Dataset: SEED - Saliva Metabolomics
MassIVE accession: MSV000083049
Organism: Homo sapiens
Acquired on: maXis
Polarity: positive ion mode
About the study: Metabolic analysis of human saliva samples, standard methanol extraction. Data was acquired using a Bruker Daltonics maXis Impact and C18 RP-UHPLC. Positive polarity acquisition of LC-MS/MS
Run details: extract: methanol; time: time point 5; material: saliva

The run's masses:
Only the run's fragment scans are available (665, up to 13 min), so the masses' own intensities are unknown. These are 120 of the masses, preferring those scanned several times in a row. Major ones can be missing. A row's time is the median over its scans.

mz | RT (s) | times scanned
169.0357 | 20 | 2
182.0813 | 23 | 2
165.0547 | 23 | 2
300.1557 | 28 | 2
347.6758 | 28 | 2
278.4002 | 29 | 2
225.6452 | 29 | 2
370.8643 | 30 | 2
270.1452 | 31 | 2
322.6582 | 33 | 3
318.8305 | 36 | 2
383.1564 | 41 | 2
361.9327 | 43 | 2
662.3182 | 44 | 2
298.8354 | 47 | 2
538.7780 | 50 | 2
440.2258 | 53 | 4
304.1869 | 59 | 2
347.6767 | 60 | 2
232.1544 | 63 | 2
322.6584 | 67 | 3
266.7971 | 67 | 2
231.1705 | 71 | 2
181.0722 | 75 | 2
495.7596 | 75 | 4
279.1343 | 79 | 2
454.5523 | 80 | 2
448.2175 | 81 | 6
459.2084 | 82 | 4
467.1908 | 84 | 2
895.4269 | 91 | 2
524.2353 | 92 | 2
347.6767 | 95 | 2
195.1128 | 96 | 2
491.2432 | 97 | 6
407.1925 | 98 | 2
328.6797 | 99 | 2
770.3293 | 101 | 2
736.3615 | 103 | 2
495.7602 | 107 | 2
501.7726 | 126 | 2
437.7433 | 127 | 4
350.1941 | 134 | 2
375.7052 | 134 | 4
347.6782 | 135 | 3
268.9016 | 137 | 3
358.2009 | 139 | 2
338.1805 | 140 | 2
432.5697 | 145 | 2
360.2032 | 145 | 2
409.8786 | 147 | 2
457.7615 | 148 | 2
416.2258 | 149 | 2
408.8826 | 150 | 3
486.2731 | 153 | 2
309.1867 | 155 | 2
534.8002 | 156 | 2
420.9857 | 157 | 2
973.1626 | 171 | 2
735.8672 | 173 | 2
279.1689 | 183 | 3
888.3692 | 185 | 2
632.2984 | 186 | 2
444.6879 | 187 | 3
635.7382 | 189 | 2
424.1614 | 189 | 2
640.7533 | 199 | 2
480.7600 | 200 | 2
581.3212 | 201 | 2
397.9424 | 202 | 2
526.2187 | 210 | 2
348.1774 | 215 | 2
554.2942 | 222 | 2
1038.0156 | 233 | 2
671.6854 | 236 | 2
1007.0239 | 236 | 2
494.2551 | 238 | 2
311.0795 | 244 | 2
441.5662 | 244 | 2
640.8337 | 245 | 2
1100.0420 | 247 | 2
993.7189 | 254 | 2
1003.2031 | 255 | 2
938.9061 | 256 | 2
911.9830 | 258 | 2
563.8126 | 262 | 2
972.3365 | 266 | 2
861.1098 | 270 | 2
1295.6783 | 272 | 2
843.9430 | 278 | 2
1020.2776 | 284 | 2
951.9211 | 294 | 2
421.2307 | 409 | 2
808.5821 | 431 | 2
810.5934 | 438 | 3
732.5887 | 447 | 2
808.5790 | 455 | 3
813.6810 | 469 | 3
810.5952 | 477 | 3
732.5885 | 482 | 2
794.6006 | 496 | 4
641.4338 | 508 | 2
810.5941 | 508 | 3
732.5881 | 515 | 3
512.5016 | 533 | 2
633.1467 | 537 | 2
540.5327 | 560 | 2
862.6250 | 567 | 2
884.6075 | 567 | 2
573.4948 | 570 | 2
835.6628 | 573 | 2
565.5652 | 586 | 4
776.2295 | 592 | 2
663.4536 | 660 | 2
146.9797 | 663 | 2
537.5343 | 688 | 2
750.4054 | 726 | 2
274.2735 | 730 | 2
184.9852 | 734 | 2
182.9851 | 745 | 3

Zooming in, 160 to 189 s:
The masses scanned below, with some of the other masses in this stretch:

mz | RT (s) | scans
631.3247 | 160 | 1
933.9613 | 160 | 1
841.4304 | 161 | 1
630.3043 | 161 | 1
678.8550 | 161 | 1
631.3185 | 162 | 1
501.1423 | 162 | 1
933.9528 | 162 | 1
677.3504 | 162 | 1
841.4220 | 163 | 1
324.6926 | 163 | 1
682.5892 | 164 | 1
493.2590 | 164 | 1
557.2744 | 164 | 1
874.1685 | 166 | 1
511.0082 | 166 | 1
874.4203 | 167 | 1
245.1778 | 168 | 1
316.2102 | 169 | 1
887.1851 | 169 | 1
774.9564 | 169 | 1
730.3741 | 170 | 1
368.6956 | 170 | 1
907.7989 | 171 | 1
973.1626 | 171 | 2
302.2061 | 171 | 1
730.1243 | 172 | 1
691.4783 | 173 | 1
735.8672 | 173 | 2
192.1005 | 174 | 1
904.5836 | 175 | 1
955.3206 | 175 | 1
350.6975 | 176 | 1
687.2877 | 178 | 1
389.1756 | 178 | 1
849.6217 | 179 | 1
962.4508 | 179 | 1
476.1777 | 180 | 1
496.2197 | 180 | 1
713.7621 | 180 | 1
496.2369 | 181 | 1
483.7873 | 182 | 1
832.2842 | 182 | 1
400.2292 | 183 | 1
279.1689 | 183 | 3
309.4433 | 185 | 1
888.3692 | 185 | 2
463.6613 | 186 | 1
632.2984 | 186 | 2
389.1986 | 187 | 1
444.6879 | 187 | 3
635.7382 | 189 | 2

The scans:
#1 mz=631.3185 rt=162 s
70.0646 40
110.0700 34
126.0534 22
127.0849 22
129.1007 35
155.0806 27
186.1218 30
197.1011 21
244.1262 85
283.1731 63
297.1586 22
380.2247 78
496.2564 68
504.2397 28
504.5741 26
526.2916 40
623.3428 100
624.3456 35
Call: Low-mass fragments fit 70.0646 C4H8N+. No confident formula. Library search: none.

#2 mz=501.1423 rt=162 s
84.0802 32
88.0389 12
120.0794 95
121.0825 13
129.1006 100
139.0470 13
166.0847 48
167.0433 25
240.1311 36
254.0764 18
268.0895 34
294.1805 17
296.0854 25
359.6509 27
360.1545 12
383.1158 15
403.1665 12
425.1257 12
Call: Losses from the precursor: H3PO4 to 403.1665. Low-mass fragments fit 88.0389 C3H6NO2+, 84.0802 C5H10N+. No confident formula. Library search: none.

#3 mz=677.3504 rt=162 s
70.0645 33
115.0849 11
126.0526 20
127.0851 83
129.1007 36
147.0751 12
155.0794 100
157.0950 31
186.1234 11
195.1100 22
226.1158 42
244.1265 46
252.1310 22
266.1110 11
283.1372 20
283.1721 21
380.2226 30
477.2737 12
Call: Low-mass fragments fit 115.0849 C5H11N2O+, 70.0645 C4H8N+. No confident formula. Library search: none.

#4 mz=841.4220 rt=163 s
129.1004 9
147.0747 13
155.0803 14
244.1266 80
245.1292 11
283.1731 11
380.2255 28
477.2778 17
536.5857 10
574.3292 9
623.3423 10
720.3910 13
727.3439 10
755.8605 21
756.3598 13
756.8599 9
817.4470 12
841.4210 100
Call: Low-mass fragments fit 147.0747 C5H11N2O3+. No confident formula. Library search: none.

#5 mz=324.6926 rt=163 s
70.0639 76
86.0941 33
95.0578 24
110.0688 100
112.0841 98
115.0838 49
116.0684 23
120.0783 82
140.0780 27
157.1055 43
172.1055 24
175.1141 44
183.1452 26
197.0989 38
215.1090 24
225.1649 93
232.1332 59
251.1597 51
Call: Low-mass fragments fit 70.0639 C4H8N+. No confident formula. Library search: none.

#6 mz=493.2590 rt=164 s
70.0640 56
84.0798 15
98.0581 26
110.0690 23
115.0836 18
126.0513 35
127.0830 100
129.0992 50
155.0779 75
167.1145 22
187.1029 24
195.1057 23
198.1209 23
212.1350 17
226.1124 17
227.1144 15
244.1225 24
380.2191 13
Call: Low-mass fragments fit 84.0798 C5H10N+, 70.0640 C4H8N+. No confident formula. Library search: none.

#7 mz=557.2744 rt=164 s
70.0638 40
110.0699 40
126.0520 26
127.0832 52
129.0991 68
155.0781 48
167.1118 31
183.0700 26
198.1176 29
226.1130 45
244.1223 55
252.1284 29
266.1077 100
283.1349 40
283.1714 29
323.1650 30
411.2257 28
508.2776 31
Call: Low-mass fragments fit 70.0638 C4H8N+. No confident formula. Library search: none.

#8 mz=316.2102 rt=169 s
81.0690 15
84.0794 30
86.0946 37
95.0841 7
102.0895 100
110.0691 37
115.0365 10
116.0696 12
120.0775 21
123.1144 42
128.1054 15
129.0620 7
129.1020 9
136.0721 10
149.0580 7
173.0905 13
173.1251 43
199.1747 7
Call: Best ion formula, uncertain: C16H30NO5+. (p = 0.68).
Peak formulas, by exact mass:
m/z 149.0580 C9H9O2+
m/z 128.1054 C7H14NO+
m/z 116.0696 C5H10NO2+
m/z 102.0895 C5H12NO+
m/z 95.0841 C7H11+
m/z 86.0946 C5H12N+
m/z 84.0794 C5H10N+
m/z 81.0690 C6H9+
Possible structures for C16H29NO5 [M+H]+ (probability):
COC(=O)CCC(=O)OCCN1C(C)(C)CC(O)CC1(C)C (0.24)
CC1(C)CC(OC(=O)CCCC(=O)O)CC(C)(C)N1CCO (in silico) (0.05)
C=C(CC(=O)OC)OOCCN1C(C)(C)CC(O)CC1(C)C (0.04)
not listed (0.67)

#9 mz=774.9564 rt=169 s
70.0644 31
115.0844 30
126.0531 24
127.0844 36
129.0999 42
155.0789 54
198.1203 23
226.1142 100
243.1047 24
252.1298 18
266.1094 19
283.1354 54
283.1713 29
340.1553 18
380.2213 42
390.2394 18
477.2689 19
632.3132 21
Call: Low-mass fragments fit 70.0644 C4H8N+. No confident formula. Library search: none.

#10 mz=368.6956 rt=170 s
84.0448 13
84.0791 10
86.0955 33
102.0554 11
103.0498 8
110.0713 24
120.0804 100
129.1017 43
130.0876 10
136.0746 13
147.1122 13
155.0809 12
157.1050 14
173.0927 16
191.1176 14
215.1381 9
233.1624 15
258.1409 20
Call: Low-mass fragments fit 130.0876 C6H12NO2+, 102.0554 C4H8NO2+, 86.0955 C5H12N+, 84.0791 C5H10N+, 84.0448 C4H6NO+. No confident formula. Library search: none.

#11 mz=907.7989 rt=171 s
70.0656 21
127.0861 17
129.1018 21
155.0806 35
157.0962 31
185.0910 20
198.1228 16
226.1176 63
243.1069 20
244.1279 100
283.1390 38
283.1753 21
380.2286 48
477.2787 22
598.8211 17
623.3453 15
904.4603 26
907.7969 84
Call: Low-mass fragments fit 70.0656 C4H8N+. No confident formula. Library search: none.

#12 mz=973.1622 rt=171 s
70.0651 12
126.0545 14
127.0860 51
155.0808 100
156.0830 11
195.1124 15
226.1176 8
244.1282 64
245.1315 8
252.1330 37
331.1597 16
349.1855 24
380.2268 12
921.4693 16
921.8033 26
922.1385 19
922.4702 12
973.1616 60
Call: Low-mass fragments fit 70.0651 C4H8N+. No confident formula. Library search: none.

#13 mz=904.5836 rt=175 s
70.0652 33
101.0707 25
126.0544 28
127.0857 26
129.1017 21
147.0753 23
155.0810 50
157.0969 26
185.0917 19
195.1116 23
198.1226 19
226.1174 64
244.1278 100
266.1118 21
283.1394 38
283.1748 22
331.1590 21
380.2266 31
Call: Low-mass fragments fit 101.0707 C4H9N2O+, 70.0652 C4H8N+. No confident formula. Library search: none.

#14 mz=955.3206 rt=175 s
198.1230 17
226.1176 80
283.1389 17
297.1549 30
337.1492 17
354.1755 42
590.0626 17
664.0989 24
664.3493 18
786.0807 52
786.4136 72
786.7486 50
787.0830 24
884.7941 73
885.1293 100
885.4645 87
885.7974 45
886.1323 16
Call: No confident formula. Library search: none.

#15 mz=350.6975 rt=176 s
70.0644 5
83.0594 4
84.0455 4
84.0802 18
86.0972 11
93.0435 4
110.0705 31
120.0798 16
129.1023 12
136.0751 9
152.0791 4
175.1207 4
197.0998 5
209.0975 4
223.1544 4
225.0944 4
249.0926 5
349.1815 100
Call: Low-mass fragments fit 86.0972 C5H12N+, 84.0802 C5H10N+, 70.0644 C4H8N+. No confident formula. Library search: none.

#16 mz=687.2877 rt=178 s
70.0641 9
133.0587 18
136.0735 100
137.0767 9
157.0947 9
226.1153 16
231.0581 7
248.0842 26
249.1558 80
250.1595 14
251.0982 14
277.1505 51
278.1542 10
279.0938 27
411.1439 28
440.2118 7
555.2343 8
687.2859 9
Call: Ion C32H43N6O11+, likely [M+H]+ of C32H42N6O11; structure open. A better scan would help confirm this. (p = 0.83).
Peak formulas, by exact mass:
m/z 277.1505 C10H21N4O5+
m/z 251.0982 C7H15N4O6+
m/z 249.1558 C9H21N4O4+
m/z 226.1153 C5H16N5O5+
m/z 70.0641 C4H8N+

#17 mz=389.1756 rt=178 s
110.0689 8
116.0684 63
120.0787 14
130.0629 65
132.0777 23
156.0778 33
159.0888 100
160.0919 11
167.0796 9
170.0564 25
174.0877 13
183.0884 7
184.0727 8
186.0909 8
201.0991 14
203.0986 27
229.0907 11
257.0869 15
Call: [M+H]+ of C19H24N4O5; probably NC(Cc1c[nH]c2ccccc12)C(=O)NC(CO)C(=O)N1CCCC1C(=O)O or a near isomer. (p = 0.78). Likely class: Carboxylic acids and derivatives.
Peak formulas, by exact mass:
m/z 257.0869 C9H13N4O5+
m/z 229.0907 C8H13N4O4+
m/z 186.0909 C12H12NO+
m/z 183.0884 C7H11N4O2+
m/z 174.0877 C6H12N3O3+
m/z 170.0564 C6H8N3O3+
m/z 167.0796 C8H11N2O2+

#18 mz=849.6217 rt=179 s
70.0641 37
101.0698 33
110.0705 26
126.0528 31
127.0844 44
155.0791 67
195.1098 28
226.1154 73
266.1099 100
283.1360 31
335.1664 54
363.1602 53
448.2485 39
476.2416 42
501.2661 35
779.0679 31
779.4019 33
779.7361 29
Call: Low-mass fragments fit 101.0698 C4H9N2O+, 70.0641 C4H8N+. No confident formula. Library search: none.

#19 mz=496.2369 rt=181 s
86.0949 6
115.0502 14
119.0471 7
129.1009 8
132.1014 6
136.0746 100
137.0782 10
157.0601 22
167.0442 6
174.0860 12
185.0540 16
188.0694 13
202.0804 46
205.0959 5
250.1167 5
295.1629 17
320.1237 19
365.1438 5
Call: Ion C22H34N5O8+, likely [M+H]+ of C22H33N5O8; structure open. (p = 0.91). Likely class: Polypeptides. A better scan would help confirm this.
Peak formulas, by exact mass:
m/z 365.1438 C16H21N4O6+
m/z 205.0959 C11H13N2O2+
m/z 202.0804 C7H12N3O4+
m/z 188.0694 C11H10NO2+
m/z 174.0860 C6H12N3O3+
m/z 167.0442 C7H7N2O3+
m/z 157.0601 C6H9N2O3+
m/z 136.0746 C8H10NO+
m/z 132.1014 C6H14NO2+
m/z 115.0502 C4H7N2O2+
m/z 86.0949 C5H12N+
Possible structures for C22H33N5O8 [M+H]+ (probability):
CCC(C)C(NC(=O)C(Cc1ccc(O)cc1)NC(=O)C(CC(N)=O)NC(=O)C(N)CO)C(=O)O (in silico) (0.06)
CC(C)CC(NC(=O)C(Cc1ccc(O)cc1)NC(=O)C(CC(N)=O)NC(=O)C(N)CO)C(=O)O (in silico) (0.05)
not listed (0.89)

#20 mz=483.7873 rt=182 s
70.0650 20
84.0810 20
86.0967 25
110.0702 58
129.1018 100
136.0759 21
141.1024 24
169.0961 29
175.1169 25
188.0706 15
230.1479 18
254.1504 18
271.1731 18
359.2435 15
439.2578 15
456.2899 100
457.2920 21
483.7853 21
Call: Low-mass fragments fit 86.0967 C5H12N+, 84.0810 C5H10N+, 70.0650 C4H8N+. No confident formula. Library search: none.

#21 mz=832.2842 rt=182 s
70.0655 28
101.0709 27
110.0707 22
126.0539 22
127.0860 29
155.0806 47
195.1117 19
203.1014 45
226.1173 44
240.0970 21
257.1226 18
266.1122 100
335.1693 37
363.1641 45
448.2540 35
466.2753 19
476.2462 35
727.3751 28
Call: Low-mass fragments fit 101.0709 C4H9N2O+, 70.0655 C4H8N+. No confident formula. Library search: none.

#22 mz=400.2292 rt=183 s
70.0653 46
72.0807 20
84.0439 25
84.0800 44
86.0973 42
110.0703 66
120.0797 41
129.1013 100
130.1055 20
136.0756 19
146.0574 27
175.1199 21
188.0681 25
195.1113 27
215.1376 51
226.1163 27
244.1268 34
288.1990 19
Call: Best ion formula, uncertain: C16H30N7O5+. The call may need more than this one scan. (p = 0.58).
Peak formulas, by exact mass:
m/z 244.1268 C10H18N3O4+
m/z 215.1376 C10H19N2O3+
m/z 195.1113 C10H15N2O2+
m/z 136.0756 C8H10NO+
m/z 110.0703 C5H8N3+
m/z 86.0973 C5H12N+
m/z 84.0800 C5H10N+
m/z 84.0439 C4H6NO+
m/z 72.0807 C4H10N+
m/z 70.0653 C4H8N+

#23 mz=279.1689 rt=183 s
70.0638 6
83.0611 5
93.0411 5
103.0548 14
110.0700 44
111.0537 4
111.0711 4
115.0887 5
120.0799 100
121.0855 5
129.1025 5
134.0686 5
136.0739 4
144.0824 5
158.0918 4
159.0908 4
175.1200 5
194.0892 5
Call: Tentatively H-Phe-Leu-OH, CC(C)CC(NC(=O)C(N)Cc1ccccc1)C(=O)O or a related isomer (C15H22N2O3, [M+H]+). (p = 0.59). Likely class: Carboxylic acids and derivatives.
Peak formulas, by exact mass:
m/z 159.0908 C10H11N2+
m/z 144.0824 C10H10N+
m/z 136.0739 C8H10NO+
m/z 103.0548 C8H7+
m/z 83.0611 C4H7N2+
m/z 70.0638 C4H8N+
Possible structures for C15H22N2O3 [M+H]+ (probability):
H-Phe-Leu-OH, CC(C)CC(NC(=O)C(N)Cc1ccccc1)C(=O)O (0.16)
Phenylalanylisoleucine, CCC(C)C(NC(=O)C(N)Cc1ccccc1)C(=O)O (0.04)
not listed (0.80)

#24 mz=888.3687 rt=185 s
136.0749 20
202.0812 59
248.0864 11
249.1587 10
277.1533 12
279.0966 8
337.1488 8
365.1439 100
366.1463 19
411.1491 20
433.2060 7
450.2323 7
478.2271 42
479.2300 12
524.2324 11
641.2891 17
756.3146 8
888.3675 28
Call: Ion C39H54N9O15+, likely [M+H]+ of C39H53N9O15; structure open. (p = 0.83).
Peak formulas, by exact mass:
m/z 888.3675 C39H54N9O15+ precursor
m/z 136.0749 C8H10NO+
Possible structures for C39H53N9O15 [M+H]+ (probability):
CC(C)CC(NC(=O)C(Cc1ccc(O)cc1)NC(=O)C(CC(N)=O)NC(=O)C(N)CO)C(=O)NC(Cc1ccc(O)cc1)C(=O)NC(CC(=O)O)C(=O)NC(CC(N)=O)C(=O)O (in silico) (0.15)
not listed (0.85)

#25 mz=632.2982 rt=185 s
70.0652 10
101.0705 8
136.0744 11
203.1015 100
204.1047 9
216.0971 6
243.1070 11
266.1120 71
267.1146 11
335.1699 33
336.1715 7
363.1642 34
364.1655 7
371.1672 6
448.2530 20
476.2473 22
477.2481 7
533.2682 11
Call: Low-mass fragments fit 101.0705 C4H9N2O+, 70.0652 C4H8N+. No confident formula. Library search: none.

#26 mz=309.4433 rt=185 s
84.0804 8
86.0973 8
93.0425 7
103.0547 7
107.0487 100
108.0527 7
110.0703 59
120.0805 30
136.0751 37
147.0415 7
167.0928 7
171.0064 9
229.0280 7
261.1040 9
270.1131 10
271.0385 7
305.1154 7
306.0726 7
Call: Low-mass fragments fit 86.0973 C5H12N+, 84.0804 C5H10N+. No confident formula. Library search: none.

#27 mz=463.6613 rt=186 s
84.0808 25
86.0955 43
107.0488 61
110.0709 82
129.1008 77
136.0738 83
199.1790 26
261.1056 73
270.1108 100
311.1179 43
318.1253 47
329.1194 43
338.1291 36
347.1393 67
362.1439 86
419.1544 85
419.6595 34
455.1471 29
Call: Low-mass fragments fit 86.0955 C5H12N+, 84.0808 C5H10N+. No confident formula. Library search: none.

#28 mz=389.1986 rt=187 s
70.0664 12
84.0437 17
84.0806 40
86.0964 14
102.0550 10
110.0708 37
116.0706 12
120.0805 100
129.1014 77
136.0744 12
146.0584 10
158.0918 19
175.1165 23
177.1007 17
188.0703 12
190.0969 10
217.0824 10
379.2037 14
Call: Low-mass fragments fit 116.0706 C5H10NO2+, 102.0550 C4H8NO2+, 86.0964 C5H12N+, 84.0806 C5H10N+, 70.0664 C4H8N+. No confident formula. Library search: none.

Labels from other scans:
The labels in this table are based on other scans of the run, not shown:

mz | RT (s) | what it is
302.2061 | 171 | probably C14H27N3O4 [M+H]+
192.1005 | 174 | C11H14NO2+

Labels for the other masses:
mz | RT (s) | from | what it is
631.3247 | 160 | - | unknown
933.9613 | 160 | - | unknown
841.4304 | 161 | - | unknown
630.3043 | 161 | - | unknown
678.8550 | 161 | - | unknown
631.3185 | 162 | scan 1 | unknown
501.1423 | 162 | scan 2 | unknown
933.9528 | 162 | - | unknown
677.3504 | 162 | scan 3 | unknown
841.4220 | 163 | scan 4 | unknown
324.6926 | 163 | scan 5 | unknown
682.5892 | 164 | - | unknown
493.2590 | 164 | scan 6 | unknown
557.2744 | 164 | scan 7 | unknown
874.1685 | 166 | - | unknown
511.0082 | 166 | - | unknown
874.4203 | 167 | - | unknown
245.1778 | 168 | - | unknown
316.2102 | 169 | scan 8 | tentatively C16H30NO5+
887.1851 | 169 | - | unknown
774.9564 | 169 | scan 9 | unknown
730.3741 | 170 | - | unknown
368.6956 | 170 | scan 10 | unknown
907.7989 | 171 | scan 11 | unknown
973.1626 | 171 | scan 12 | unknown
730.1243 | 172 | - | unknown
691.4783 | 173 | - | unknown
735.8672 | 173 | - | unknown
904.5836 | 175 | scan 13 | unknown
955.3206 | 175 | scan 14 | unknown
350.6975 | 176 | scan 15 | unknown
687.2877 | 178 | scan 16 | probably C32H42N6O11 [M+H]+
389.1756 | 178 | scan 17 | likely NC(Cc1c[nH]c2ccccc12)C(=O)NC(CO)C(=O)N1CCCC1C(=O)O or an isomer, C19H24N4O5 [M+H]+
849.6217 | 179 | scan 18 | unknown
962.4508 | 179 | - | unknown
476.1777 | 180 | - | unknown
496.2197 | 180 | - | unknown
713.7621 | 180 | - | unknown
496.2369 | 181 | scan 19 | probably C22H33N5O8 [M+H]+
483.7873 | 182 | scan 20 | unknown
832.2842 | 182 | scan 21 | unknown
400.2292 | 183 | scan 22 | tentatively C16H30N7O5+
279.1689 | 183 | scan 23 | tentatively H-Phe-Leu-OH or an isomer, C15H22N2O3 [M+H]+
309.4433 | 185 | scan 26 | unknown
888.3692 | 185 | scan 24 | probably C39H53N9O15 [M+H]+
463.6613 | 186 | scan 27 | unknown
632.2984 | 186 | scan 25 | unknown
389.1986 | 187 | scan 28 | unknown
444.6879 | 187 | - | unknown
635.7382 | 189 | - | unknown